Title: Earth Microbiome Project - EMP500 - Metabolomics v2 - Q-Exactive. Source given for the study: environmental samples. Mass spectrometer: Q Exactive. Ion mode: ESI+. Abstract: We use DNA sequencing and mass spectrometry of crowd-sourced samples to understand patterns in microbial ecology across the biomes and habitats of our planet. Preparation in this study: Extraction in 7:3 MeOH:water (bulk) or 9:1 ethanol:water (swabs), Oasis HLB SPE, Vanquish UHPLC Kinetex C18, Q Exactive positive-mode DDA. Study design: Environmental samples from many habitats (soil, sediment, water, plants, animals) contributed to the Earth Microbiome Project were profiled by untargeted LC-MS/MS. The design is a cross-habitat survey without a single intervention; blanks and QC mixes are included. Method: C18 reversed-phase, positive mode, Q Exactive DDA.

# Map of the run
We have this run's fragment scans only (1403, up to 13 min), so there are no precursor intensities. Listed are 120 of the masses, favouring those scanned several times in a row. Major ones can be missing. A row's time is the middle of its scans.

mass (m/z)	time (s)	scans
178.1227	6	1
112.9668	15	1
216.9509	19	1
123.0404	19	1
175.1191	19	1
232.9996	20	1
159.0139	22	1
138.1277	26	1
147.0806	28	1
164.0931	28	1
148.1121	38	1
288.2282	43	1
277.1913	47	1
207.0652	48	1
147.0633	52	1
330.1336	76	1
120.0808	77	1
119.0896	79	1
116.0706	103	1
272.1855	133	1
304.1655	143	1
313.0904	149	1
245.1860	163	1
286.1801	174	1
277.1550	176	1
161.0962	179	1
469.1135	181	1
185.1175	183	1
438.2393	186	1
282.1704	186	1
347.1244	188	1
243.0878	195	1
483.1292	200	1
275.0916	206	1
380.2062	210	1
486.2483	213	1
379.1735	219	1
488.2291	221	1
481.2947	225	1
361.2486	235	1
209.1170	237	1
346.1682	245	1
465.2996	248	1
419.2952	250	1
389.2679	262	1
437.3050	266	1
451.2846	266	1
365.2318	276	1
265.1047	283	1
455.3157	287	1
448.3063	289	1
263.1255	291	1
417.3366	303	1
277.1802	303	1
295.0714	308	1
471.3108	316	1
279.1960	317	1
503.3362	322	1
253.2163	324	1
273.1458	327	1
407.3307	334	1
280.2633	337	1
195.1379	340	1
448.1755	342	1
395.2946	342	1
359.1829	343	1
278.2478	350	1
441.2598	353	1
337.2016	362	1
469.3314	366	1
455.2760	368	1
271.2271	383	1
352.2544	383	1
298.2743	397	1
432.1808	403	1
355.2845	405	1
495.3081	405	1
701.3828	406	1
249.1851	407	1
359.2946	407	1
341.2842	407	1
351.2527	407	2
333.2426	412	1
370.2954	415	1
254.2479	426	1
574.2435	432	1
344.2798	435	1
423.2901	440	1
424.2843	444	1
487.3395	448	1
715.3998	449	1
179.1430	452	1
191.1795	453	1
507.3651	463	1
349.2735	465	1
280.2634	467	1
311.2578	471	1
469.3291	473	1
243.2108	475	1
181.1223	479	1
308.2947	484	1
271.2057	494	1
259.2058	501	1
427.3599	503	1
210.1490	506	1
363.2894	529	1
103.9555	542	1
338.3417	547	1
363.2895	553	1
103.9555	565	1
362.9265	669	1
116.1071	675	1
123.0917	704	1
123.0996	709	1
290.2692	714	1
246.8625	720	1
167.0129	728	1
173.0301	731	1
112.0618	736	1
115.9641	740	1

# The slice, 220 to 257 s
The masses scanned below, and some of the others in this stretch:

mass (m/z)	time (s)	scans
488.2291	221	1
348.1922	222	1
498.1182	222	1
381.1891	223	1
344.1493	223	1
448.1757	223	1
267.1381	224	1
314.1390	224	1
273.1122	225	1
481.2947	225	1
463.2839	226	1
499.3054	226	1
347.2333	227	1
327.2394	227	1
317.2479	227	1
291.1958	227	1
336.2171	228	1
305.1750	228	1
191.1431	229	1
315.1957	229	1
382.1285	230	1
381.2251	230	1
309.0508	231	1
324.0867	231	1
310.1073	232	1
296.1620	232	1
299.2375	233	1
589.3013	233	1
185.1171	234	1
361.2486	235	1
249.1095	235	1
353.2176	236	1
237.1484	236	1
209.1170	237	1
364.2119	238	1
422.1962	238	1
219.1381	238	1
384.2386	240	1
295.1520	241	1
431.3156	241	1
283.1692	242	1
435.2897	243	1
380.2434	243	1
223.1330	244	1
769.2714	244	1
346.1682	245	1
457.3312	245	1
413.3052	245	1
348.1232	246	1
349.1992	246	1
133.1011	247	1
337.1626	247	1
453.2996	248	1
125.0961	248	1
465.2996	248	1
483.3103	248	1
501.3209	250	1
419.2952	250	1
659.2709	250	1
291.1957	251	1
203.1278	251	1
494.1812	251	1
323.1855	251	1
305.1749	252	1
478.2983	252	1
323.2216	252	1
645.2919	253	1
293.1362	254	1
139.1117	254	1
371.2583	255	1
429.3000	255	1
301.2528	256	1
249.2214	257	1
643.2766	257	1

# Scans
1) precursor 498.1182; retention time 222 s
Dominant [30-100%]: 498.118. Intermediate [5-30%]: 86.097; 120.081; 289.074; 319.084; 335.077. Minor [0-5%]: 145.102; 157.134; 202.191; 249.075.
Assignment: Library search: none. No formula scored well. Low-mass fragments fit 157.134 C8H17N2O+, 120.081 C8H10N+, 86.097 C5H12N+. Often a marker: 120.081 (phenylalanine immonium), 86.097 (leucine or isoleucine immonium); isomers are possible.

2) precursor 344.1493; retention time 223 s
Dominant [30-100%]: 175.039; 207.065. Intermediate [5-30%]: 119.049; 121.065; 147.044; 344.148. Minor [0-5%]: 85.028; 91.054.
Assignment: [M+H]+, C19H21NO5, COc1cc(C=CC(=O)NCCc2ccc(O)cc2)cc(OC)c1O, N-trans-Sinapoyltyramine [level 2].
Peak formulas, by exact mass:
344.148 precursor
207.065 C11H11O4+
175.039 C10H7O3+
147.044 C9H7O2+ coumaroyl acylium
121.065 C8H9O+
119.049 C8H7O+
91.054 C7H7+ benzyl/tropylium

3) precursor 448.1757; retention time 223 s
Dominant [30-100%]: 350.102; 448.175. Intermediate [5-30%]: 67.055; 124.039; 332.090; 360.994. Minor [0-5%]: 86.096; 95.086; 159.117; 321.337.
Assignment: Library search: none. Candidate ion formulas, none certain: C26H26NO6+, score 0.64. Top candidate: [M+H]+ of C26H25NO6. Assuming C26H26NO6+: peaks explained: 350.102 C20H16NO5+, 159.117 C12H15+, 124.039 C6H6NO2+, 95.086 C7H11+, 86.096 C5H12N+, 67.055 C5H7+.

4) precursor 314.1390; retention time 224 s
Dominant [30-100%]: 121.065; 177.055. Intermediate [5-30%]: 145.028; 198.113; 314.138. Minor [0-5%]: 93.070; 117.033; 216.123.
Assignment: Composition C18H20NO4+; not identified further. Estimated probability 1.00. Class: Phenols.
Peak formulas, by exact mass:
314.138 precursor
198.113 C10H16NO3+
177.055 C10H9O3+
145.028 C9H5O2+
121.065 C8H9O+

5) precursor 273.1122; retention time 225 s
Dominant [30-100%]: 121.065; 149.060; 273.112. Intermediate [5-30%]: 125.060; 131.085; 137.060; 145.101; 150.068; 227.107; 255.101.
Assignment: Composition C16H17O4+; not identified further. Estimated probability 1.00.
Peak formulas, by exact mass:
273.112 precursor
255.101 C16H15O3+ (H2O lost)
227.107 C15H15O2+ (CH2O2 lost)
149.060 C9H9O2+
137.060 C8H9O2+
125.060 C7H9O2+
121.065 C8H9O+

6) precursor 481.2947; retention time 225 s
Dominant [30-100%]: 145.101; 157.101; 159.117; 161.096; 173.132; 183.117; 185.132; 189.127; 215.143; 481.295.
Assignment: Composition C30H41O5+; not identified further. This ion alone may not settle the call. Estimated probability 0.91.
Peak formulas, by exact mass:
481.295 precursor
215.143 C15H19O+
189.127 C13H17O+
185.132 C14H17+
183.117 C14H15+
173.132 C13H17+
161.096 C11H13O+
159.117 C12H15+
157.101 C12H13+

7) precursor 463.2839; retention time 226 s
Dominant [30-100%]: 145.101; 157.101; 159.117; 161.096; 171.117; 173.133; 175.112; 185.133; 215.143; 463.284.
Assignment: Best ion formula, uncertain: C30H39O4+. Estimated probability 0.61.
Peak formulas, by exact mass:
463.284 precursor
215.143 C15H19O+
185.133 C14H17+
175.112 C12H15O+
173.133 C13H17+
171.117 C13H15+
161.096 C11H13O+
159.117 C12H15+
157.101 C12H13+

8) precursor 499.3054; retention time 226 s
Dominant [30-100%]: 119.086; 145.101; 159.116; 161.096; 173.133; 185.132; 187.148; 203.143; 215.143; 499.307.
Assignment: Composition C30H43O6+; not identified further. Estimated probability 1.00. Class: Prenol lipids.
Peak formulas, by exact mass:
499.307 precursor
215.143 C15H19O+
203.143 C14H19O+
187.148 C14H19+
185.132 C14H17+
173.133 C13H17+
161.096 C11H13O+
159.116 C12H15+
119.086 C9H11+

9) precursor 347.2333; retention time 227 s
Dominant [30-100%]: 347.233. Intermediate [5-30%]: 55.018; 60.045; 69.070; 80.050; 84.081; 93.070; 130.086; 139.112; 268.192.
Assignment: Best ion formula, uncertain: C20H31N2O3+. This ion alone may not settle the call. Estimated probability 0.69.
Peak formulas, by exact mass:
347.233 precursor
268.192 C15H26NO3+ (C5H5N lost)
139.112 C9H15O+
130.086 C6H12NO2+
93.070 C7H9+
84.081 C5H10N+
80.050 C5H6N+
69.070 C5H9+
60.045 C2H6NO+
55.018 C3H3O+

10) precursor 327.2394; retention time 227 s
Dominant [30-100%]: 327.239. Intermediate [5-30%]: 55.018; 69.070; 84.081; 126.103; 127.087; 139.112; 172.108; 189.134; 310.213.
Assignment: C16H31N4O3+; most likely C16H30N4O3 as [M+H]+. No structure assigned. Estimated probability 0.97.
Peak formulas, by exact mass:
327.239 precursor
310.213 C16H28N3O3+ (NH3 lost)
189.134 C7H17N4O2+
172.108 C7H14N3O2+
139.112 C9H15O+
127.087 C6H11N2O+
126.103 C6H12N3+
84.081 C5H10N+
69.070 C5H9+
55.018 C3H3O+

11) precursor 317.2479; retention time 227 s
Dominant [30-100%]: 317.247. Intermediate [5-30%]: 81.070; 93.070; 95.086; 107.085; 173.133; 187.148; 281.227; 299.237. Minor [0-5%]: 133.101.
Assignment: C21H32O2, [M+H]+: pregnenolone or an isomer (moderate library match). CC(=O)C1CCC2C3CC=C4CC(O)CCC4(C)C3CCC12C.
Peak formulas, by exact mass:
317.247 precursor
299.237 C21H31O+ (H2O lost)
281.227 C21H29+ (2 H2O lost)
187.148 C14H19+
173.133 C13H17+
107.085 C8H11+
95.086 C7H11+
93.070 C7H9+
81.070 C6H9+

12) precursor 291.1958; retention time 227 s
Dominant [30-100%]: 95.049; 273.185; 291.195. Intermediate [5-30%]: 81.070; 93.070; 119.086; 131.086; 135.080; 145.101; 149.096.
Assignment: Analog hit: FA 18:2;O3 | [M+H-2H2O]+ | delta -2.0157 | -H2. Ion formula C18H27O3+. The link is tentative.
Peak formulas, by exact mass:
291.195 precursor
273.185 C18H25O2+ (H2O lost)
149.096 C10H13O+
135.080 C9H11O+
119.086 C9H11+
95.049 C6H7O+
93.070 C7H9+
81.070 C6H9+

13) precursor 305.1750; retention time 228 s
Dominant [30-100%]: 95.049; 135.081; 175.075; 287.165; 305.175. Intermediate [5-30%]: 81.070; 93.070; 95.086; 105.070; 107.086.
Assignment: Composition C18H25O4+; not identified further. Estimated probability 1.00.
Peak formulas, by exact mass:
305.175 precursor
287.165 C18H23O3+ (H2O lost)
175.075 C11H11O2+
135.081 C9H11O+
107.086 C8H11+
105.070 C8H9+
95.086 C7H11+
95.049 C6H7O+
93.070 C7H9+
81.070 C6H9+

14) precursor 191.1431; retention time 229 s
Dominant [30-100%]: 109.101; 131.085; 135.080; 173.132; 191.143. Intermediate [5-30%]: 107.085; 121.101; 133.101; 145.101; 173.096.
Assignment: Composition C13H19O+; not identified further. Estimated probability 1.00.
Peak formulas, by exact mass:
191.143 precursor
173.132 C13H17+ (H2O lost)
135.080 C9H11O+ (C4H8 lost)
109.101 C8H13+ (C5H6O lost)
107.085 C8H11+ (C5H8O lost)

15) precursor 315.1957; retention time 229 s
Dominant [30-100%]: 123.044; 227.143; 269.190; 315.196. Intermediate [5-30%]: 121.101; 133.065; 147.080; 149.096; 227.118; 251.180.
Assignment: Composition C20H27O3+; not identified further. Estimated probability 1.00.
Peak formulas, by exact mass:
315.196 precursor
269.190 C19H25O+ (CH2O2 lost)
251.180 C19H23+ (CH2O2 + H2O lost)
227.143 C16H19O+ (C4H8O2 lost)
149.096 C10H13O+
147.080 C10H11O+
133.065 C9H9O+
123.044 C7H7O2+

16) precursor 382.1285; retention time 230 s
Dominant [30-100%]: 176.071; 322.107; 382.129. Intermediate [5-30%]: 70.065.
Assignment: Composition C21H20NO6+; not identified further. Estimated probability 0.97. Class: Protoberberine alkaloids and derivatives.
Peak formulas, by exact mass:
382.129 precursor
322.107 C19H16NO4+ (C2H4O2 lost)
176.071 C10H10NO2+
70.065 C4H8N+

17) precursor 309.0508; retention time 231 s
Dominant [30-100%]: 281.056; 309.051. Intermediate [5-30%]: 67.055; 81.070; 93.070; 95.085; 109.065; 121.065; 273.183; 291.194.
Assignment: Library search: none. Candidate ion formulas, none certain: C12H15NaO6P+, score 0.19. Losses from the precursor: CO to 281.056. Low-mass fragments fit 121.065 C8H9O+, 109.065 C7H9O+, 95.085 C7H11+, 93.070 C7H9+, 81.070 C6H9+, 67.055 C5H7+.

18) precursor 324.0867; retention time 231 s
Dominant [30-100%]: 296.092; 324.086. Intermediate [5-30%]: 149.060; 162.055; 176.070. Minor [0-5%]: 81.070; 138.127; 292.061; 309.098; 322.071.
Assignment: C18H14NO5+; most likely C18H13NO5 as [M+H]+. No structure assigned. Estimated probability 0.78.
Peak formulas, by exact mass:
324.086 precursor
296.092 C17H14NO4+ (CO lost)
292.061 C17H10NO4+ (CH4O lost)
176.070 C10H10NO2+
162.055 C9H8NO2+
149.060 C9H9O2+

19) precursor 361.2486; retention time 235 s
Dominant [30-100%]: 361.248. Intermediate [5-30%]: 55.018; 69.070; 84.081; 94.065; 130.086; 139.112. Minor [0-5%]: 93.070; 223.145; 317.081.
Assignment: Best ion formula, uncertain: C21H33N2O3+. Estimated probability 0.64.
Peak formulas, by exact mass:
361.248 precursor
223.145 C12H19N2O2+
139.112 C9H15O+
130.086 C6H12NO2+
94.065 C6H8N+
93.070 C7H9+
84.081 C5H10N+
69.070 C5H9+
55.018 C3H3O+

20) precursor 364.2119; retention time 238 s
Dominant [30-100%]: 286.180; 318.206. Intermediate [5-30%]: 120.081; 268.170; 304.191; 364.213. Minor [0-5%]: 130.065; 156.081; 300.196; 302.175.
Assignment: C20H30NO5+; most likely C20H29NO5 as [M+H]+. No structure assigned. Estimated probability 0.98. Class: Carboxylic acids and derivatives.
Peak formulas, by exact mass:
364.213 precursor
318.206 C19H28NO3+ (CH2O2 lost)
304.191 C18H26NO3+ (C2H4O2 lost)
286.180 C18H24NO2+ (C2H6O3 lost)
268.170 C18H22NO+
120.081 C8H10N+

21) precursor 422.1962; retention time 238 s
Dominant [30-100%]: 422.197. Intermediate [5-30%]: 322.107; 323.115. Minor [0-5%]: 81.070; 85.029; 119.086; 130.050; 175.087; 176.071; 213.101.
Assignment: Level 4: C25H27NO5 | [M+H]+.
Peak formulas, by exact mass:
422.197 precursor
323.115 C19H17NO4+•
322.107 C19H16NO4+
176.071 C10H10NO2+
130.050 C5H8NO3+
119.086 C9H11+
85.029 C4H5O2+
81.070 C6H9+

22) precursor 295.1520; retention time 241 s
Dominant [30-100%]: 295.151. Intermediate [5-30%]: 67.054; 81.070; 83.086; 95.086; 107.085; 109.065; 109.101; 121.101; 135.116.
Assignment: Composition C14H24NaO5+; not identified further. This ion alone may not settle the call. Estimated probability 0.92.
Peak formulas, by exact mass:
295.151 precursor
109.101 C8H13+
109.065 C7H9O+
107.085 C8H11+
95.086 C7H11+
83.086 C6H11+
81.070 C6H9+
67.054 C5H7+

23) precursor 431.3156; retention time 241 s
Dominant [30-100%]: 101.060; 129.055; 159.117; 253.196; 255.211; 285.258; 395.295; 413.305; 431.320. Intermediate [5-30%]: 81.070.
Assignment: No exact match. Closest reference: Tigogenin, CC1CCC2(OC1)OC1CC3C4CCC5CC(O)CCC5(C)C4CCC3(C)C1C2C ([M+H-H2O]+ 399.3258), shifted by +31.9898 (+O2). That gives C27H43O4+. The link is tentative.
Peak formulas, by exact mass:
431.320 precursor
413.305 C27H41O3+ (H2O lost)
285.258 C21H33+
255.211 C19H27+
159.117 C12H15+
129.055 C6H9O3+
101.060 C5H9O2+
81.070 C6H9+

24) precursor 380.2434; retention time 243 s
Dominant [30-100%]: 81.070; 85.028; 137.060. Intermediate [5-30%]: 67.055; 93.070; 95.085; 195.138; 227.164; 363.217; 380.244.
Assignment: Lipid: CAR 14:4;O (C21H33NO5, [M+H]+).
Peak formulas, by exact mass:
380.244 precursor
363.217 C21H31O5+ (NH3 lost)
227.164 C13H23O3+
195.138 C12H19O2+
137.060 C8H9O2+
95.085 C7H11+
93.070 C7H9+
85.028 C4H5O2+
81.070 C6H9+
67.055 C5H7+

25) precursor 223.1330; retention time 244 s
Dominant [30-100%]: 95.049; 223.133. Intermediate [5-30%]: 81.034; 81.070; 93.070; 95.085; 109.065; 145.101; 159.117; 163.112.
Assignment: Composition C13H19O3+; not identified further. Estimated probability 0.99.
Peak formulas, by exact mass:
223.133 precursor
163.112 C11H15O+ (C2H4O2 lost)
159.117 C12H15+ (CH2O2 + H2O lost)
109.065 C7H9O+
95.085 C7H11+
95.049 C6H7O+
93.070 C7H9+
81.070 C6H9+
81.034 C5H5O+

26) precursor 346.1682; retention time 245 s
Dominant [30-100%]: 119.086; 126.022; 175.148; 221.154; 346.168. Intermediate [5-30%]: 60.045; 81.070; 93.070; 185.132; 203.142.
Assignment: A weak lead: FA 14:3;O amide of taurine, C16H27NO5S, [M+H]+. Estimated probability 0.77.
Peak formulas, by exact mass:
346.168 precursor
221.154 C14H21O2+
185.132 C14H17+
175.148 C13H19+
126.022 C2H8NO3S+
119.086 C9H11+
93.070 C7H9+
81.070 C6H9+
60.045 C2H6NO+

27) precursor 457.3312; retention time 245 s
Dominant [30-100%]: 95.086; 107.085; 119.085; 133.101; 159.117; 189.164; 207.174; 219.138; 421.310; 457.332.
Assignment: C29H45O4+; most likely C29H44O4 as [M+H]+. No structure assigned. Estimated probability 0.75.
Peak formulas, by exact mass:
457.332 precursor
421.310 C29H41O2+ (2 H2O lost)
219.138 C14H19O2+
207.174 C14H23O+
189.164 C14H21+
159.117 C12H15+
119.085 C9H11+
107.085 C8H11+
95.086 C7H11+

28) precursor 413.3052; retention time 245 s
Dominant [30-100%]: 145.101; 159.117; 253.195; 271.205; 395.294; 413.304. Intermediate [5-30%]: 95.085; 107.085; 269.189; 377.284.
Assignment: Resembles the [M+H-H2O]+ spectrum of 9-acetyl-17-hydroxy-10,14-dimethyl-20-oxahexacyclo[11.9.0.0<2,10>.0<4,9>.0<14, 19>.0<19,21>]docosane (CC(=O)C12CCCCC1CC1C3CC4OC45CC(O)CCC5(C)C3CCC12C, m/z 369.2788); the precursor differs by +C2H4O. Ion formula C27H41O3+. The scaffold is a hypothesis.
Peak formulas, by exact mass:
413.304 precursor
395.294 C27H39O2+ (H2O lost)
377.284 C27H37O+ (2 H2O lost)
271.205 C19H27O+
269.189 C19H25O+
159.117 C12H15+
107.085 C8H11+
95.085 C7H11+

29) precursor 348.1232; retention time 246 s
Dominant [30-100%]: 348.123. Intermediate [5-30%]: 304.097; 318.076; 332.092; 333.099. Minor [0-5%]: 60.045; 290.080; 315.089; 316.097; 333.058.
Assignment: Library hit: Chelerythrine; C21H18NO4; [M]+; COc1ccc2c(c[n+](C)c3c4cc5c(cc4ccc23)OCO5)c1OC.
Peak formulas, by exact mass:
348.123 precursor
333.099 C20H15NO4+•
332.092 C20H14NO4+ (CH4 lost)
318.076 C19H12NO4+ (C2H6 lost)
316.097 C20H14NO3+ (CH4O lost)
315.089 C20H13NO3+•
304.097 C19H14NO3+ (C2H4O lost)

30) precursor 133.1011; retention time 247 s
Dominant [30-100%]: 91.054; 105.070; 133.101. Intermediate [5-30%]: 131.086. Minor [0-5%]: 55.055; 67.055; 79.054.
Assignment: Composition C10H13+; not identified further. Estimated probability 1.00.
Peak formulas, by exact mass:
105.070 C8H9+ (C2H4 lost)
91.054 C7H7+ (C3H6 lost)

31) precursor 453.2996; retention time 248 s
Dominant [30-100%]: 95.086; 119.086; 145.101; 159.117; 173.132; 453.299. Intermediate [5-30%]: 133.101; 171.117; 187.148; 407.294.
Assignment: Composition C29H41O4+; not identified further. Estimated probability 1.00.
Peak formulas, by exact mass:
453.299 precursor
407.294 C28H39O2+ (CH2O2 lost)
187.148 C14H19+
173.132 C13H17+
171.117 C13H15+
159.117 C12H15+
119.086 C9H11+
95.086 C7H11+

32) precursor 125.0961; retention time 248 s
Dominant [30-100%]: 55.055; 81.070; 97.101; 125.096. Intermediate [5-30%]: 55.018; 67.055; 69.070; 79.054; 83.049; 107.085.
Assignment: Composition C8H13O+; not identified further. Estimated probability 1.00.
Peak formulas, by exact mass:
125.096 precursor
107.085 C8H11+ (H2O lost)
97.101 C7H13+ (CO lost)
83.049 C5H7O+ (C3H6 lost)
81.070 C6H9+ (C2H4O lost)
79.054 C6H7+ (C2H6O lost)
69.070 C5H9+ (C3H4O lost)
67.055 C5H7+ (C3H6O lost)
55.055 C4H7+ (C4H6O lost)
55.018 C3H3O+ (C5H10 lost)

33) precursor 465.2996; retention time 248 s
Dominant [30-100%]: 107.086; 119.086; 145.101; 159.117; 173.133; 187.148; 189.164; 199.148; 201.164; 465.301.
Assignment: Composition C30H41O4+; not identified further. Estimated probability 0.98.
Peak formulas, by exact mass:
465.301 precursor
201.164 C15H21+
199.148 C15H19+
189.164 C14H21+
187.148 C14H19+
173.133 C13H17+
159.117 C12H15+
119.086 C9H11+
107.086 C8H11+

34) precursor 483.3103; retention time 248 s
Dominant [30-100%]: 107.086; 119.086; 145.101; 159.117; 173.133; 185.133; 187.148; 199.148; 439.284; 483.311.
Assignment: Composition C30H43O5+; not identified further. Estimated probability 1.00.
Peak formulas, by exact mass:
483.311 precursor
439.284 C28H39O4+ (C2H4O lost)
199.148 C15H19+
187.148 C14H19+
185.133 C14H17+
173.133 C13H17+
159.117 C12H15+
119.086 C9H11+
107.086 C8H11+

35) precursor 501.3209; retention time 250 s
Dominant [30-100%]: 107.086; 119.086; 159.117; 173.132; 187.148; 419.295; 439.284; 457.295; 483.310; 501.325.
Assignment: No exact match. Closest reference: 9-acetyl-17-hydroxy-10,14-dimethyl-20-oxahexacyclo[11.9.0.0<2,10>.0<4,9>.0<14, 19>.0<19,21>]docosane, CC(=O)C12CCCCC1CC1C3CC4OC45CC(O)CCC5(C)C3CCC12C ([M+H-H2O]+ 369.2788), shifted by +132.0423 (+C5H8O4). Ion formula C30H45O6+. The scaffold is a hypothesis.
Peak formulas, by exact mass:
501.325 precursor
483.310 C30H43O5+ (H2O lost)
457.295 C28H41O5+ (C2H4O lost)
439.284 C28H39O4+ (C2H6O2 lost)
187.148 C14H19+
173.132 C13H17+
159.117 C12H15+
119.086 C9H11+
107.086 C8H11+

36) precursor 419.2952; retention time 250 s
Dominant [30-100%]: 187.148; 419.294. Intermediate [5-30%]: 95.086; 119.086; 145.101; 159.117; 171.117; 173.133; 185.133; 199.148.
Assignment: Composition C29H39O2+; not identified further. Estimated probability 0.91.
Peak formulas, by exact mass:
419.294 precursor
199.148 C15H19+
187.148 C14H19+
185.133 C14H17+
173.133 C13H17+
171.117 C13H15+
159.117 C12H15+
119.086 C9H11+
95.086 C7H11+

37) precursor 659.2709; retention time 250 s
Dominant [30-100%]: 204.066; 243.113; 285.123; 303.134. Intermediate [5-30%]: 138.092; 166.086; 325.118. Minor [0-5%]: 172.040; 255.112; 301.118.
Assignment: Composition C35H39N4O9+; not identified further. Estimated probability 0.93. Class: Tetrapyrroles and derivatives.
Peak formulas, by exact mass:
325.118 C18H17N2O4+
303.134 C16H19N2O4+
301.118 C16H17N2O4+
285.123 C16H17N2O3+
255.112 C15H15N2O2+
243.113 C14H15N2O2+
204.066 C11H10NO3+
166.086 C9H12NO2+
138.092 C8H12NO+

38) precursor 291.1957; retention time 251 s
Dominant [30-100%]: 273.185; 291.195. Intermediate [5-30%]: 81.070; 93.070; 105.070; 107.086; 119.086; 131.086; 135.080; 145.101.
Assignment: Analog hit: FA 18:2;O3 | [M+H-2H2O]+ | delta -2.0157 | -H2. Ion formula C18H27O3+. The link is tentative.
Peak formulas, by exact mass:
291.195 precursor
273.185 C18H25O2+ (H2O lost)
135.080 C9H11O+
119.086 C9H11+
107.086 C8H11+
105.070 C8H9+
93.070 C7H9+
81.070 C6H9+

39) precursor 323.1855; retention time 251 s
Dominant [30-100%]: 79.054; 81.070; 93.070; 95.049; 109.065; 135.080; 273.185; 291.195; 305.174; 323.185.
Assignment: Composition C18H27O5+; not identified further. Estimated probability 1.00.
Peak formulas, by exact mass:
323.185 precursor
305.174 C18H25O4+ (H2O lost)
135.080 C9H11O+
109.065 C7H9O+
95.049 C6H7O+
93.070 C7H9+
81.070 C6H9+
79.054 C6H7+

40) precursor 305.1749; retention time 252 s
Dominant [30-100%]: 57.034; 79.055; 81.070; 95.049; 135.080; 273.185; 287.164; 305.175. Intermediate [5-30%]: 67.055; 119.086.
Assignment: Composition C18H25O4+; not identified further. Estimated probability 1.00.
Peak formulas, by exact mass:
305.175 precursor
287.164 C18H23O3+ (H2O lost)
135.080 C9H11O+
119.086 C9H11+
95.049 C6H7O+
81.070 C6H9+
79.055 C6H7+
67.055 C5H7+
57.034 C3H5O+

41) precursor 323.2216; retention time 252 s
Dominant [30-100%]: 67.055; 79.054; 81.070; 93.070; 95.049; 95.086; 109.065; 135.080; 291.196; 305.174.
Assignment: Composition C19H31O4+; not identified further. Estimated probability 1.00.
Peak formulas, by exact mass:
291.196 C18H27O3+ (CH4O lost)
135.080 C9H11O+
109.065 C7H9O+
95.086 C7H11+
95.049 C6H7O+
93.070 C7H9+
81.070 C6H9+
79.054 C6H7+
67.055 C5H7+

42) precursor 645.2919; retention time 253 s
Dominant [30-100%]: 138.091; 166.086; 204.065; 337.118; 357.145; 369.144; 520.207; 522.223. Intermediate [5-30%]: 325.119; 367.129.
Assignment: [M+H]+ of C35H40N4O8; best candidate, uncertain: C=CC1=C(C)C(Cc2[nH]c(C3c4[nH]c(Cc5[nH]c(C=O)c(C)c5CCO)c(C)c4C(=O)C3C(=O)OC)c(CCC(=O)O)c2C)NC1=O. Estimated probability 0.63. Class: Tetrapyrroles and derivatives.
Candidates for C35H40N4O8 [M+H]+, with the chance of each:
0.63 C=CC1=C(C)C(Cc2[nH]c(C3c4[nH]c(Cc5[nH]c(C=O)c(C)c5CCO)c(C)c4C(=O)C3C(=O)OC)c(CCC(=O)O)c2C)NC1=O
0.37 not listed
Peak formulas, by exact mass:
522.223 C28H32N3O7+
520.207 C28H30N3O7+
369.144 C20H21N2O5+
367.129 C20H19N2O5+
357.145 C19H21N2O5+
337.118 C19H17N2O4+
325.119 C18H17N2O4+
204.065 C11H10NO3+
166.086 C9H12NO2+
138.091 C8H12NO+

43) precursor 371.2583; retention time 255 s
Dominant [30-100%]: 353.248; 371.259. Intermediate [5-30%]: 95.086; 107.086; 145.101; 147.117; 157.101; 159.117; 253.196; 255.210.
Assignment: Level 3: related to the [M+H-2H2O]+ ion of cholic acid, CC(CCC(=O)O)C1CCC2C3C(O)CC4CC(O)CCC4(C)C3CC(O)C12C, with -H2 (-2.0157 Da). Ion formula C24H35O3+. Treat the relationship as a lead only.
Peak formulas, by exact mass:
371.259 precursor
353.248 C24H33O2+ (H2O lost)
255.210 C19H27+
253.196 C19H25+
159.117 C12H15+
157.101 C12H13+
107.086 C8H11+
95.086 C7H11+

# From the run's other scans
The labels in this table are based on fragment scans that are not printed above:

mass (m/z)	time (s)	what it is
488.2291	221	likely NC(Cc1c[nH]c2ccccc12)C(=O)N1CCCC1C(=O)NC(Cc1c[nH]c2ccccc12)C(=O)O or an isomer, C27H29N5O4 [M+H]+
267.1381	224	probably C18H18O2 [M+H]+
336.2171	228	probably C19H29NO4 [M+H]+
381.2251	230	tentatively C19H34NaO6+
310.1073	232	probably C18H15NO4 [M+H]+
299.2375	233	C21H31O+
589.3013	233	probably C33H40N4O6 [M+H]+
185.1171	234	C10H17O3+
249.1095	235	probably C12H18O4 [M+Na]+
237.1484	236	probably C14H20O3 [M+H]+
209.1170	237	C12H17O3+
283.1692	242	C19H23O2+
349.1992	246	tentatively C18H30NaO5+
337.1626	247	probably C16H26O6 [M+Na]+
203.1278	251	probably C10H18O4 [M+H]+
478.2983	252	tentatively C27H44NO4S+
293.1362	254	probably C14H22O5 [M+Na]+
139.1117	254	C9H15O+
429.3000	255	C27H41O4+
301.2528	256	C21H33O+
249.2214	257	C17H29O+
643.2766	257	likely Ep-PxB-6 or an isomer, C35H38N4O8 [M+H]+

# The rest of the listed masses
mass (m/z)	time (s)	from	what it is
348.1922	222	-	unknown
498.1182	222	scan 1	unknown
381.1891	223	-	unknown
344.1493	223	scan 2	putatively N-trans-Sinapoyltyramine, C19H21NO5 [M+H]+
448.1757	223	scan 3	unknown
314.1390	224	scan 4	C18H20NO4+
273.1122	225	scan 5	C16H17O4+
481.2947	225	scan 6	probably C30H41O5+
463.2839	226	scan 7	tentatively C30H39O4+
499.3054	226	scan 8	C30H43O6+
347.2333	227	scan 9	tentatively C20H31N2O3+
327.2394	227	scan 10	probably C16H30N4O3 [M+H]+
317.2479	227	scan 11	tentatively pregnenolone or an isomer, C21H32O2 [M+H]+
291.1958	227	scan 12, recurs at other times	C18H27O3+ (perhaps background, or a peak's tail)
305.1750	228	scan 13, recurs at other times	C18H25O4+ (perhaps background, or a peak's tail)
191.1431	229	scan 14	C13H19O+
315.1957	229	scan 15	C20H27O3+
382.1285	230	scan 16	C21H20NO6+
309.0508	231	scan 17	unknown
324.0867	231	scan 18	probably C18H13NO5 [M+H]+
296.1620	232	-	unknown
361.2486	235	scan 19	tentatively C21H33N2O3+
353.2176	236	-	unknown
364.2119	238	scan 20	probably C20H29NO5 [M+H]+
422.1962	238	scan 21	probably C25H27NO5 [M+H]+
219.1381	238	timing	probably [M+H-H2O]+ of the molecule that gives 237.1484 (C14H20O3)
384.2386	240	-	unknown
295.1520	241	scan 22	probably C14H24NaO5+
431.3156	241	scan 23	C27H43O4+
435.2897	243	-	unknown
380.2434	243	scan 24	CAR 14:4;O, C21H33NO5 [M+H]+
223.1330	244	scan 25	C13H19O3+
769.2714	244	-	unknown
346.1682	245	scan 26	tentatively FA 14:3;O amide of taurine, C16H27NO5S [M+H]+
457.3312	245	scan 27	probably C29H44O4 [M+H]+
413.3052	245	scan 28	C27H41O3+
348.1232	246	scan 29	putatively Chelerythrine, C21H18NO4 [M]+
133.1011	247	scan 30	C10H13+
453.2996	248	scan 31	C29H41O4+
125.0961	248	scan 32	C8H13O+
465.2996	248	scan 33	C30H41O4+
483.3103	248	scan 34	C30H43O5+
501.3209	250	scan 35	C30H45O6+
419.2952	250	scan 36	C29H39O2+
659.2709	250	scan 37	C35H39N4O9+
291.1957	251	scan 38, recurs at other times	C18H27O3+ (perhaps background, or a peak's tail)
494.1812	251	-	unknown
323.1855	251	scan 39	C18H27O5+
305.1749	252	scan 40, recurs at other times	C18H25O4+ (perhaps background, or a peak's tail)
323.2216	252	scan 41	C19H31O4+
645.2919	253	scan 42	tentatively C=CC1=C(C)C(Cc2[nH]c(C3c4[nH]c(Cc5[nH]c(C=O)c(C)c5CCO)c(C)c4C(=O)C3C(=O)OC)c(CCC(=O)O)c2C)NC1=O, C35H40N4O8 [M+H]+
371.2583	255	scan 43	C24H35O3+

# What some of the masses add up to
- At 236 s, 2 masses probably come from one molecule, C14H20O3: 237.1484 [M+H]+ and 219.1381 [M+H-H2O]+.